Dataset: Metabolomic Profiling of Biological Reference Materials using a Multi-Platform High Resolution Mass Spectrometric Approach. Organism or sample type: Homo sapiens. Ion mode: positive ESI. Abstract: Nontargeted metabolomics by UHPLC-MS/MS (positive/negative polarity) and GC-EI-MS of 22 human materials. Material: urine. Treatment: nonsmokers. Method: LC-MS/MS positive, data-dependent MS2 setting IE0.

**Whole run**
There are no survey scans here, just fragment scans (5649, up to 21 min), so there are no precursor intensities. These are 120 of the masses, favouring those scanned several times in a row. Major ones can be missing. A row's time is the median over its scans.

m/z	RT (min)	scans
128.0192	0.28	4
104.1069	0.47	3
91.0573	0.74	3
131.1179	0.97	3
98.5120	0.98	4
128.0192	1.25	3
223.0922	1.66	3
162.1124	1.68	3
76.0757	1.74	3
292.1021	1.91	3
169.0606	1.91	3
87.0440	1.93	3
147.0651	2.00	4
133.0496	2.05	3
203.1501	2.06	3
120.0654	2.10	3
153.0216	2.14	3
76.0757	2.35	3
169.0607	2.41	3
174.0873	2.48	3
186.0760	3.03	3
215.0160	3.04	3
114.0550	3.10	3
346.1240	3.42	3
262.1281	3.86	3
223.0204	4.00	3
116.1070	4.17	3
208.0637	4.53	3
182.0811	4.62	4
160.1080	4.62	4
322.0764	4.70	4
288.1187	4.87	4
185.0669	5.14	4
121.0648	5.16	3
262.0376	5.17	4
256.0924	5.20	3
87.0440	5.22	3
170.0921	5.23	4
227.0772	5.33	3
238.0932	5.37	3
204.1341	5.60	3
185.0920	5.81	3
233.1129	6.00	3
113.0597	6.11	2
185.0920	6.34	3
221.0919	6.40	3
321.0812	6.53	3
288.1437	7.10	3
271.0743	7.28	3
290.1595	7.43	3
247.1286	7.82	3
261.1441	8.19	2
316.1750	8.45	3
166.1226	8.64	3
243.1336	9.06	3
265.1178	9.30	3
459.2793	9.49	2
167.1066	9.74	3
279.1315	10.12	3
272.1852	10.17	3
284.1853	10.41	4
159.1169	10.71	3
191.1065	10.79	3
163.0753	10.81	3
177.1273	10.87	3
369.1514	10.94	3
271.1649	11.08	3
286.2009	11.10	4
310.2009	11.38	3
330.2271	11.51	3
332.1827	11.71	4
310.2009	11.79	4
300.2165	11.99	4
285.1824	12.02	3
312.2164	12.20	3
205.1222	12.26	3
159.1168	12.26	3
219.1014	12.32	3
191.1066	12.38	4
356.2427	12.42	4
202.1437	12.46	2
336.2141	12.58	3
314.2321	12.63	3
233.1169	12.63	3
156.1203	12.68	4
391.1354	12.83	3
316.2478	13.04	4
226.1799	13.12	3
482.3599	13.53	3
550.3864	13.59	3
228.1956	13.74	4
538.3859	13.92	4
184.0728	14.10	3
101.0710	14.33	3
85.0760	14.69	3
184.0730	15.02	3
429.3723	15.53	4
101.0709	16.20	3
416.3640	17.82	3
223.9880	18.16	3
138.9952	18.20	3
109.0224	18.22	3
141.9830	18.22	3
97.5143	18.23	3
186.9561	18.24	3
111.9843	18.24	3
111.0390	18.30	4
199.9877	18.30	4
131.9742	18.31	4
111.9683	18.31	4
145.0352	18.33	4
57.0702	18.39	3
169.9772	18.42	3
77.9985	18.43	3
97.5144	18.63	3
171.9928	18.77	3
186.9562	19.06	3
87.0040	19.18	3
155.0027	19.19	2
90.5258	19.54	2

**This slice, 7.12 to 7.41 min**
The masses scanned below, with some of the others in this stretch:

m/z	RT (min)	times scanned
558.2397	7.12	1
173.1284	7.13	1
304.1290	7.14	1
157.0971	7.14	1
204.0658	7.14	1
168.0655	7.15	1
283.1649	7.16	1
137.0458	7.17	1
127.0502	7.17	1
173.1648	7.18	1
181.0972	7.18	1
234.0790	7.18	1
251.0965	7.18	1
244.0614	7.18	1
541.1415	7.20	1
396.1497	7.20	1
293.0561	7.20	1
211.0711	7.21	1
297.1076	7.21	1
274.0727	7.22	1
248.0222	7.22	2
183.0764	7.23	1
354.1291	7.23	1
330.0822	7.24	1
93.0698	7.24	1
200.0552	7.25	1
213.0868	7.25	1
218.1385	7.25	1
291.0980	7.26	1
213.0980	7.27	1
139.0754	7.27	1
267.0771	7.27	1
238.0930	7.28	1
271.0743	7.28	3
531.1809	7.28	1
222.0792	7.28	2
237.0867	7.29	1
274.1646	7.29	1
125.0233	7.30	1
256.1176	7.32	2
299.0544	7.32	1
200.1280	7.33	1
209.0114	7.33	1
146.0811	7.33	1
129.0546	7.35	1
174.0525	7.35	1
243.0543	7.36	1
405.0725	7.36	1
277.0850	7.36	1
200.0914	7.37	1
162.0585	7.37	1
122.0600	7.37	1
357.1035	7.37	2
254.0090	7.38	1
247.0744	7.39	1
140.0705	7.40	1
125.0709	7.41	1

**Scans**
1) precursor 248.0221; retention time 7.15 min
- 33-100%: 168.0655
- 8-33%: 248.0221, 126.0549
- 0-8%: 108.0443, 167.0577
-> C8H10NO6S+; most likely C8H9NO6S as [M+H]+. No structure assigned. (p = 1.00).
Annotated peaks: 108.0443 = C6H6NO+; 126.0549 = C6H8NO2+; 168.0655 = C8H10NO3+ (loss of SO3); 248.0221 = C8H10NO6S+ precursor

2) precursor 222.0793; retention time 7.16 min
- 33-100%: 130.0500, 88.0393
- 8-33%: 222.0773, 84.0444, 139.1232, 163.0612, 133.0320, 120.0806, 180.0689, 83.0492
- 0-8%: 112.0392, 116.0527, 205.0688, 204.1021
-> C8H16NO4S+; most likely C8H15NO4S as [M+H]+. No structure assigned. (p = 0.96). Class: Carboxylic acids and derivatives.
Annotated peaks: 83.0492 = C5H7O+; 84.0444 = C4H6NO+; 88.0393 = C3H6NO2+; 112.0392 = C5H6NO2+; 116.0527 = C5H10NS+; 120.0806 = C8H10N+; 130.0500 = C5H8NO3+ (loss of C3H8OS); 133.0320 = C5H9O2S+ (loss of C3H7NO2); 180.0689 = C6H14NO3S+ (loss of C2H2O); 222.0773 = C8H16NO4S+ precursor

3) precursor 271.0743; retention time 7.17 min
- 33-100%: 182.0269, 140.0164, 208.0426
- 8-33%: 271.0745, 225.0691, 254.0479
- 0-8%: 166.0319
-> Ion formula C11H15N2O4S+; adduct and structure open. (p = 1.00).
Annotated peaks: 140.0164 = C6H6NOS+; 182.0269 = C8H8NO2S+ (loss of C3H7NO2); 208.0426 = C10H10NO2S+ (loss of CH5NO2); 225.0691 = C10H13N2O2S+ (loss of CH2O2); 254.0479 = C11H12NO4S+ (loss of NH3); 271.0745 = C11H15N2O4S+ precursor

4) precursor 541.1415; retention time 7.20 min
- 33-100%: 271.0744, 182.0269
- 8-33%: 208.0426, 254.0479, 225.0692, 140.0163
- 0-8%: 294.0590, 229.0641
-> Ion formula C22H29N4O8S2+; adduct and structure open. (p = 0.99). Class: Carboxylic acids and derivatives.
Annotated peaks: 140.0163 = C6H6NOS+; 182.0269 = C8H8NO2S+; 208.0426 = C10H10NO2S+; 254.0479 = C11H12NO4S+

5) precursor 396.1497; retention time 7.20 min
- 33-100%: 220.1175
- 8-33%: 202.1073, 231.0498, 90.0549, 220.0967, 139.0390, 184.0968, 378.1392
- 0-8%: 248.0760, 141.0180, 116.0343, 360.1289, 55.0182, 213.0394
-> Ion formula C15H26NO11+; adduct and structure open. (p = 1.00).
Annotated peaks: 90.0549 = C3H8NO2+; 116.0343 = C4H6NO3+; 139.0390 = C7H7O3+; 141.0180 = C6H5O4+; 184.0968 = C9H14NO3+; 202.1073 = C9H16NO4+; 220.0967 = C12H14NO3+; 220.1175 = C9H18NO5+; 231.0498 = C9H11O7+; 248.0760 = C9H14NO7+; 378.1392 = C15H24NO10+ (loss of H2O)

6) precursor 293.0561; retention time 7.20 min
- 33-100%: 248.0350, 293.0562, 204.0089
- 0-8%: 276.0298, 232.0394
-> Likely 3-(Cystein-S-yl)paracetamol, CC(=O)Nc1ccc(O)c(SCC(N)C(=O)O)c1 (C11H14N2O4S, [M+Na]+). (p = 0.75).
Candidates for C11H14N2O4S [M+Na]+, with the chance of each: 0.75 3-(Cystein-S-yl)paracetamol, CC(=O)Nc1ccc(O)c(SCC(N)C(=O)O)c1; 0.25 none of these
Annotated peaks: 204.0089 = C8H7NNaO2S+ (loss of C3H7NO2); 248.0350 = C10H11NNaO3S+ (loss of CH3NO); 276.0298 = C11H11NNaO4S+ (loss of NH3); 293.0562 = C11H14N2NaO4S+ precursor

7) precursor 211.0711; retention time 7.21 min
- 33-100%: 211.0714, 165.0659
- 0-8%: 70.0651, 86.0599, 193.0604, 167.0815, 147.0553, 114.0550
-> C9H11N2O4+; most likely C9H10N2O4 as [M+H]+. No structure assigned. (p = 0.97).
Annotated peaks: 70.0651 = C4H8N+; 86.0599 = C4H8NO+; 165.0659 = C8H9N2O2+ (loss of CH2O2); 193.0604 = C9H9N2O3+ (loss of H2O); 211.0714 = C9H11N2O4+ precursor

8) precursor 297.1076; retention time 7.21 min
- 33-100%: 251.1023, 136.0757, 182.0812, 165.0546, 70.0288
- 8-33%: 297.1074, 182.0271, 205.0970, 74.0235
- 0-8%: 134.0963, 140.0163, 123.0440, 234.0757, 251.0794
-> [M+H]+ of C13H16N2O6; best candidate, uncertain: NC(CC(=O)NC(Cc1ccc(O)cc1)C(=O)O)C(=O)O. (p = 0.60).
Candidates for C13H16N2O6 [M+H]+, with the chance of each: 0.60 NC(CC(=O)NC(Cc1ccc(O)cc1)C(=O)O)C(=O)O; 0.09 Aspartyltyrosine, NC(CC(=O)O)C(=O)NC(Cc1ccc(O)cc1)C(=O)O; 0.31 none of these
Annotated peaks: 70.0288 = C3H4NO+; 74.0235 = C2H4NO2+; 123.0440 = C7H7O2+; 134.0963 = C9H12N+; 136.0757 = C8H10NO+; 165.0546 = C9H9O3+; 182.0812 = C9H12NO3+; 205.0970 = C11H13N2O2+ (loss of C2H4O4); 234.0757 = C12H12NO4+ (loss of CH5NO2); 251.1023 = C12H15N2O4+ (loss of CH2O2); 297.1074 = C13H17N2O6+ precursor

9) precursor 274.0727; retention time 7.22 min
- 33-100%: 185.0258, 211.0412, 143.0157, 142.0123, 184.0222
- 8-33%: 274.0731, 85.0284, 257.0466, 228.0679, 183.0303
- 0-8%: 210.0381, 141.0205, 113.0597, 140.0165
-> Mass differences fit NH3 to 257.0466, CH2O2 to 228.0679. Low-mass fragments fit 113.0597 C6H9O2+, 85.0284 C4H5O2+. Formula: undetermined. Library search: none.

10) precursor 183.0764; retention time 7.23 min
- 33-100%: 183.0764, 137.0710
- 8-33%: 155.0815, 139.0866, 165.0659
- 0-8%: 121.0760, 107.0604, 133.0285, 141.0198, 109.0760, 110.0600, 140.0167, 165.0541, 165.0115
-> Ion formula C8H11N2O3+; adduct and structure open. (p = 0.99).
Annotated peaks: 107.0604 = C6H7N2+ (loss of C2H4O3); 109.0760 = C6H9N2+ (loss of C2H2O3); 110.0600 = C6H8NO+ (loss of C2H3NO2); 121.0760 = C7H9N2+ (loss of CH2O3); 137.0710 = C7H9N2O+ (loss of CH2O2); 139.0866 = C7H11N2O+ (loss of CO2); 155.0815 = C7H11N2O2+ (loss of CO); 165.0659 = C8H9N2O2+ (loss of H2O); 183.0764 = C8H11N2O3+ precursor

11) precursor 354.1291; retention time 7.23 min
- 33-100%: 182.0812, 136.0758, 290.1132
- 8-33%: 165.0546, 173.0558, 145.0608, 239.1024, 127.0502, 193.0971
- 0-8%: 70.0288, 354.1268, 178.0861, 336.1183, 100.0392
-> Tentatively Asp-Gly-Tyr, NC(CC(=O)O)C(=O)NCC(=O)NC(Cc1ccc(O)cc1)C(=O)O or a related isomer (C15H19N3O7, [M+H]+). (p = 0.60).
Annotated peaks: 70.0288 = C3H4NO+; 100.0392 = C4H6NO2+; 127.0502 = C5H7N2O2+; 136.0758 = C8H10NO+; 145.0608 = C5H9N2O3+; 165.0546 = C9H9O3+; 173.0558 = C6H9N2O4+; 178.0861 = C10H12NO2+; 182.0812 = C9H12NO3+; 193.0971 = C10H13N2O2+; 239.1024 = C11H15N2O4+; 290.1132 = C14H16N3O4+ (loss of CH2O2 + H2O); 336.1183 = C15H18N3O6+ (loss of H2O); 354.1268 = C15H20N3O7+ precursor

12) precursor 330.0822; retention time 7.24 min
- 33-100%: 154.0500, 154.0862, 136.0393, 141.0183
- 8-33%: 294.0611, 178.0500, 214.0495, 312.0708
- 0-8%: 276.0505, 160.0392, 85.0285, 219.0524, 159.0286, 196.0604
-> Ion formula C13H16NO9+; adduct and structure open. (p = 1.00).
Annotated peaks: 85.0285 = C4H5O2+; 136.0393 = C7H6NO2+; 141.0183 = C6H5O4+; 154.0500 = C7H8NO3+; 154.0862 = C8H12NO2+; 159.0286 = C6H7O5+; 160.0392 = C9H6NO2+; 178.0500 = C9H8NO3+; 196.0604 = C9H10NO4+; 214.0495 = C12H8NO3+; 276.0505 = C13H10NO6+ (loss of 3 H2O); 294.0611 = C13H12NO7+ (loss of 2 H2O); 312.0708 = C13H14NO8+ (loss of H2O)

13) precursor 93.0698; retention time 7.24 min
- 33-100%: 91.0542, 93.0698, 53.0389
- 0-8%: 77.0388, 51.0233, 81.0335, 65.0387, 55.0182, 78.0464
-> Ion formula C7H9+; adduct and structure open.

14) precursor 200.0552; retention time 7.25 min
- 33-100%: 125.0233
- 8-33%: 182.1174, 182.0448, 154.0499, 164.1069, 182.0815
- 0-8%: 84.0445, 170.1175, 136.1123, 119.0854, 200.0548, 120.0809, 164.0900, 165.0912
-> C8H10NO5+; most likely C8H9NO5 as [M+H]+. No structure assigned. (p = 0.96).
Candidates for C8H9NO5 [M+H]+, with the chance of each: 0.32 5-(Hydroxymethyl-2-furoyl)glycine, O=C(O)CNC(=O)c1ccc(CO)o1; 0.68 none of these
Annotated peaks: 84.0445 = C4H6NO+; 125.0233 = C6H5O3+ (loss of C2H5NO2); 154.0499 = C7H8NO3+ (loss of CH2O2); 182.0448 = C8H8NO4+ (loss of H2O); 200.0548 = C8H10NO5+ precursor

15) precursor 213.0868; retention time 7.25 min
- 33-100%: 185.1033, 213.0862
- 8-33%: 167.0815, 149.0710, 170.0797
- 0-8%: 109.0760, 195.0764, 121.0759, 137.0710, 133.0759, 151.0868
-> Best ion formula, uncertain: C9H13N2O4+.

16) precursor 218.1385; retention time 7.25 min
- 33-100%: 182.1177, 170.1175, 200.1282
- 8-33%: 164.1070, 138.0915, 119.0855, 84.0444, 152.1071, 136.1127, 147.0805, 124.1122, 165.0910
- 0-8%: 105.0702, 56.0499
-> Ion formula C10H20NO4+; adduct and structure open. (p = 1.00).
Annotated peaks: 56.0499 = C3H6N+; 84.0444 = C4H6NO+; 105.0702 = C8H9+; 119.0855 = C9H11+; 124.1122 = C8H14N+ (loss of C2H6O4); 136.1127 = C9H14N+; 138.0915 = C8H12NO+; 147.0805 = C10H11O+; 152.1071 = C9H14NO+; 164.1070 = C10H14NO+ (loss of 3 H2O); 165.0910 = C10H13O2+ (loss of 2 H2O + NH3); 170.1175 = C9H16NO2+ (loss of CH4O2); 182.1177 = C10H16NO2+ (loss of 2 H2O); 200.1282 = C10H18NO3+ (loss of H2O)

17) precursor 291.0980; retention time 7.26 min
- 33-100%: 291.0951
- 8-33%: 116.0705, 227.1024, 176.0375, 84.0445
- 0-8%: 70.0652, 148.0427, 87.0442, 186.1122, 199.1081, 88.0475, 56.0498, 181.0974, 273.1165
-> Low-mass fragments fit 116.0705 C5H10NO2+, 87.0442 C4H7O2+, 84.0445 C4H6NO+, 70.0652 C4H8N+. Candidate ion formulas, none certain: C14H15N2O5+ 0.36. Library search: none.

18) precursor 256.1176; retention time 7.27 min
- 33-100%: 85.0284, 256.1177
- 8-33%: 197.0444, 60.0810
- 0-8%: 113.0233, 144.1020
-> Ion formula C12H18NO5+; adduct and structure open. (p = 0.99).
Annotated peaks: 60.0810 = C3H10N+; 85.0284 = C4H5O2+; 197.0444 = C9H9O5+ (loss of C3H9N); 256.1177 = C12H18NO5+ precursor

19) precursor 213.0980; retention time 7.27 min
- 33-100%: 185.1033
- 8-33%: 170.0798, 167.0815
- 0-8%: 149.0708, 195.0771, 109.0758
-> C8H13N4O3+; most likely C8H12N4O3 as [M+H]+. No structure assigned. (p = 0.99).
Candidates for C8H12N4O3 [M+H]+, with the chance of each: 0.44 CN(C=O)c1c(N)n(C)c(=O)n(C)c1=O; 0.56 none of these
Annotated peaks: 170.0798 = C6H10N4O2+•; 185.1033 = C7H13N4O2+ (loss of CO)

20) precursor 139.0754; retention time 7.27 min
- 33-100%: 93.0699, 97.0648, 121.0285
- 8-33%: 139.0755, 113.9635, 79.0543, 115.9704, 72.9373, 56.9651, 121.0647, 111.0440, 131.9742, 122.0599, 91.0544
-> Ion formula C8H11O2+; adduct and structure open. (p = 0.99).
Annotated peaks: 79.0543 = C6H7+ (loss of C2H4O2); 91.0544 = C7H7+ (loss of CH4O2); 93.0699 = C7H9+ (loss of CH2O2); 97.0648 = C6H9O+ (loss of C2H2O); 111.0440 = C6H7O2+ (loss of C2H4); 121.0647 = C8H9O+ (loss of H2O); 139.0755 = C8H11O2+ precursor

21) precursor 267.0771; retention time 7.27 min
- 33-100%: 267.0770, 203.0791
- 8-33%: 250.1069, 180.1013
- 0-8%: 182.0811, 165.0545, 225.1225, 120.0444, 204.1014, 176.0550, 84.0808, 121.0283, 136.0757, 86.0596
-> C10H16N2NaO3S+; most likely C10H16N2O3S as [M+Na]+. No structure assigned. This ion alone may not settle the call. (p = 0.73).
Annotated peaks: 84.0808 = C5H10N+; 120.0444 = C7H6NO+; 121.0283 = C7H5O2+; 136.0757 = C8H10NO+; 165.0545 = C9H9O3+; 180.1013 = C10H14NO2+ (loss of H2NNaOS); 182.0811 = C9H12NO3+ (loss of CH4NNaS); 203.0791 = C9H12N2NaO2+ (loss of CH4OS); 267.0770 = C10H16N2NaO3S+ precursor

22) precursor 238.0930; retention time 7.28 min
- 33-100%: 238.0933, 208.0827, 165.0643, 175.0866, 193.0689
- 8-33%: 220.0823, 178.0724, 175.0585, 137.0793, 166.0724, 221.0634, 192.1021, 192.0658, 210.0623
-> [M+H]+ of C9H11N5O3; best candidate, uncertain: Sepiapterin, CC(O)C(=O)C1=Nc2c([nH]c(N)nc2=O)NC1.

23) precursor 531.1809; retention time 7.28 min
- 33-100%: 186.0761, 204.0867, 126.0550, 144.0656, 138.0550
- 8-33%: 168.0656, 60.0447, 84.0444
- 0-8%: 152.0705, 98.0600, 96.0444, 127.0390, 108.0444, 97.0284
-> Ion formula C22H31N2O13+; adduct and structure open. (p = 0.96). Class: Organooxygen compounds.
Annotated peaks: 60.0447 = C2H6NO+; 84.0444 = C4H6NO+; 96.0444 = C5H6NO+; 98.0600 = C5H8NO+; 126.0550 = C6H8NO2+; 127.0390 = C6H7O3+; 138.0550 = C7H8NO2+; 144.0656 = C6H10NO3+; 152.0705 = C8H10NO2+; 168.0656 = C8H10NO3+; 186.0761 = C8H12NO4+; 204.0867 = C8H14NO5+

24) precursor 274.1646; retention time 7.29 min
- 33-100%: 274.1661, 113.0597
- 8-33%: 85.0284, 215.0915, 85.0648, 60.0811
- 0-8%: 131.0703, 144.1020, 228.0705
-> Lipid: CAR 6:1;O (C13H23NO5, [M+H]+). The places of the oxygens and of any double bond are not determined.
Annotated peaks: 60.0811 = C3H10N+; 85.0284 = C4H5O2+; 85.0648 = C5H9O+; 113.0597 = C6H9O2+; 131.0703 = C6H11O3+; 144.1020 = C7H14NO2+; 215.0915 = C10H15O5+ (loss of C3H9N); 274.1661 = C13H24NO5+ precursor

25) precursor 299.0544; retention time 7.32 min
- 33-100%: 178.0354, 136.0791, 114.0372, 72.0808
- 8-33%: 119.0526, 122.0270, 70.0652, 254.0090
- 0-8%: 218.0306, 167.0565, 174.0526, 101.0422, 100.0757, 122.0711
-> [M+H]+ of C9H18N2O3S3; best candidate, uncertain: Sulforaphane-cysteine, C[S+]([O-])CCCCNC(=S)SCC(N)C(=O)O. (p = 0.53). Class: Carboxylic acids and derivatives.
Candidates for C9H18N2O3S3 [M+H]+, with the chance of each: 0.53 Sulforaphane-cysteine, C[S+]([O-])CCCCNC(=S)SCC(N)C(=O)O; 0.47 none of these
Annotated peaks: 70.0652 = C4H8N+; 72.0808 = C4H10N+; 100.0757 = C5H10NO+; 101.0422 = C5H9S+; 114.0372 = C5H8NS+; 119.0526 = C5H11OS+; 122.0270 = C3H8NO2S+; 136.0791 = C5H14NOS+; 167.0565 = C6H15OS2+; 178.0354 = C6H12NOS2+; 218.0306 = C8H12NO2S2+

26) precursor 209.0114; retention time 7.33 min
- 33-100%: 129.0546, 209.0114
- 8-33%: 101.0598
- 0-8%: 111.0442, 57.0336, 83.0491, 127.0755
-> Best ion formula, uncertain: C6H9O6S+. (p = 0.81).
Annotated peaks: 101.0598 = C5H9O2+; 111.0442 = C6H7O2+ (loss of H2O4S); 129.0546 = C6H9O3+ (loss of SO3); 209.0114 = C6H9O6S+ precursor

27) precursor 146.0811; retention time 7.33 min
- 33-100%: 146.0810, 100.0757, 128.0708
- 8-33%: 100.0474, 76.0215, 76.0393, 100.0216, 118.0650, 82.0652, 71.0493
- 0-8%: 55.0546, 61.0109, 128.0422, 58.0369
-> C6H12NO3+; most likely C6H11NO3 as [M+H]+. No structure assigned. (p = 0.92).
Candidates for C6H11NO3 [M+H]+, with the chance of each: 0.06 O=C(O)C1CCC(O)CN1; 0.05 O=C(O)C1CC(O)CCN1; 0.89 none of these
Annotated peaks: 55.0546 = C4H7+ (loss of C2H5NO3); 71.0493 = C4H7O+ (loss of C2H5NO2); 76.0393 = C2H6NO2+ (loss of C4H6O); 82.0652 = C5H8N+ (loss of CH2O2 + H2O); 100.0757 = C5H10NO+ (loss of CH2O2); 128.0708 = C6H10NO2+ (loss of H2O); 146.0810 = C6H12NO3+ precursor

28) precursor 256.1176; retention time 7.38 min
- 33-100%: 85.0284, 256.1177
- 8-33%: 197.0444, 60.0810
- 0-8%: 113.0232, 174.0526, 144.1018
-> Ion formula C12H18NO5+; adduct and structure open. (p = 0.99).
Annotated peaks: 60.0810 = C3H10N+; 85.0284 = C4H5O2+; 113.0232 = C5H5O3+; 197.0444 = C9H9O5+ (loss of C3H9N); 256.1177 = C12H18NO5+ precursor

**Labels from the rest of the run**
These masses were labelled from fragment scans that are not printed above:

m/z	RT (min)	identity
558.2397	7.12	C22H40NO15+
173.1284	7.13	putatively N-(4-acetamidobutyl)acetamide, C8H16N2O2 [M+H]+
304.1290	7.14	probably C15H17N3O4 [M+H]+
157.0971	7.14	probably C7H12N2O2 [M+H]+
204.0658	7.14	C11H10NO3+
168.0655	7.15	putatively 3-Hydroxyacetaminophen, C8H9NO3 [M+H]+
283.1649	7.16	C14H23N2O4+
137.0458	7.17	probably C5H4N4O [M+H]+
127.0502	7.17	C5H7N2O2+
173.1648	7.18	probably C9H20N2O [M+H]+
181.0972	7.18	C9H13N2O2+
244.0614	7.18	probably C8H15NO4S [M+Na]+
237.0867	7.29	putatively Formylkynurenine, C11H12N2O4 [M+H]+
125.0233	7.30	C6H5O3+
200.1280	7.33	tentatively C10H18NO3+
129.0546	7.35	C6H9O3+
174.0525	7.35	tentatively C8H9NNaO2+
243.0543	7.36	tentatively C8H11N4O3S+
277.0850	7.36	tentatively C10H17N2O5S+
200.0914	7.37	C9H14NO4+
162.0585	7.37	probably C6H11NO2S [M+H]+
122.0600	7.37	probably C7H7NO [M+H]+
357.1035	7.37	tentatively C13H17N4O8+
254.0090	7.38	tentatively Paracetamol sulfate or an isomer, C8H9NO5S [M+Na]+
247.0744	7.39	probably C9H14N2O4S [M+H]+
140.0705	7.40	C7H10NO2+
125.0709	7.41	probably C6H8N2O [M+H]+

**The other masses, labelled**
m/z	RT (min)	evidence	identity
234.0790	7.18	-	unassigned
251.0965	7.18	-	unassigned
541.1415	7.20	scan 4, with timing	probably [2M+H]+ of the molecule that gives 293.0561 (likely 3-(Cystein-S-yl)paracetamol)
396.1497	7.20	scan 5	C15H26NO11+
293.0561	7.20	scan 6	likely 3-(Cystein-S-yl)paracetamol, C11H14N2O4S [M+Na]+
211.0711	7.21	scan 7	probably C9H10N2O4 [M+H]+
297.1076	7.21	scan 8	tentatively NC(CC(=O)NC(Cc1ccc(O)cc1)C(=O)O)C(=O)O, C13H16N2O6 [M+H]+
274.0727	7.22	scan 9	unassigned
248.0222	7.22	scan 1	probably C8H9NO6S [M+H]+
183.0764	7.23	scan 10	C8H11N2O3+
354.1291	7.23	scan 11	tentatively Asp-Gly-Tyr or an isomer, C15H19N3O7 [M+H]+
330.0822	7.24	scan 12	C13H16NO9+
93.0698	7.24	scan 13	probably C7H9+
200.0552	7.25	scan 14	probably C8H9NO5 [M+H]+
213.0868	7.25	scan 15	tentatively C9H13N2O4+
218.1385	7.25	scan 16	C10H20NO4+
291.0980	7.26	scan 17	unassigned
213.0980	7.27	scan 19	probably C8H12N4O3 [M+H]+
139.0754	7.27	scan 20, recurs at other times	C8H11O2+ (perhaps background, or a peak's tail)
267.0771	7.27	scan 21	probably C10H16N2O3S [M+Na]+
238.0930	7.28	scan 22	tentatively Sepiapterin, C9H11N5O3 [M+H]+
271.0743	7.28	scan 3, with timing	probably [M+H]+ of the molecule that gives 293.0561 (likely 3-(Cystein-S-yl)paracetamol)
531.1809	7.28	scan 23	C22H31N2O13+
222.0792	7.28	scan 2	probably C8H15NO4S [M+H]+
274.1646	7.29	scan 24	CAR 6:1;O, C13H23NO5 [M+H]+
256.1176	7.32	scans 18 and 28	C12H18NO5+
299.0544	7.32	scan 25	tentatively Sulforaphane-cysteine, C9H18N2O3S3 [M+H]+
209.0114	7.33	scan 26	tentatively C6H9O6S+
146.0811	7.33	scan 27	probably C6H11NO3 [M+H]+
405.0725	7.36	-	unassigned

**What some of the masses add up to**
- At 7.20 min, 3 masses probably come from one molecule, likely 3-(Cystein-S-yl)paracetamol (C11H14N2O4S): 293.0561 [M+Na]+, 271.0743 [M+H]+ and 541.1415 [2M+H]+.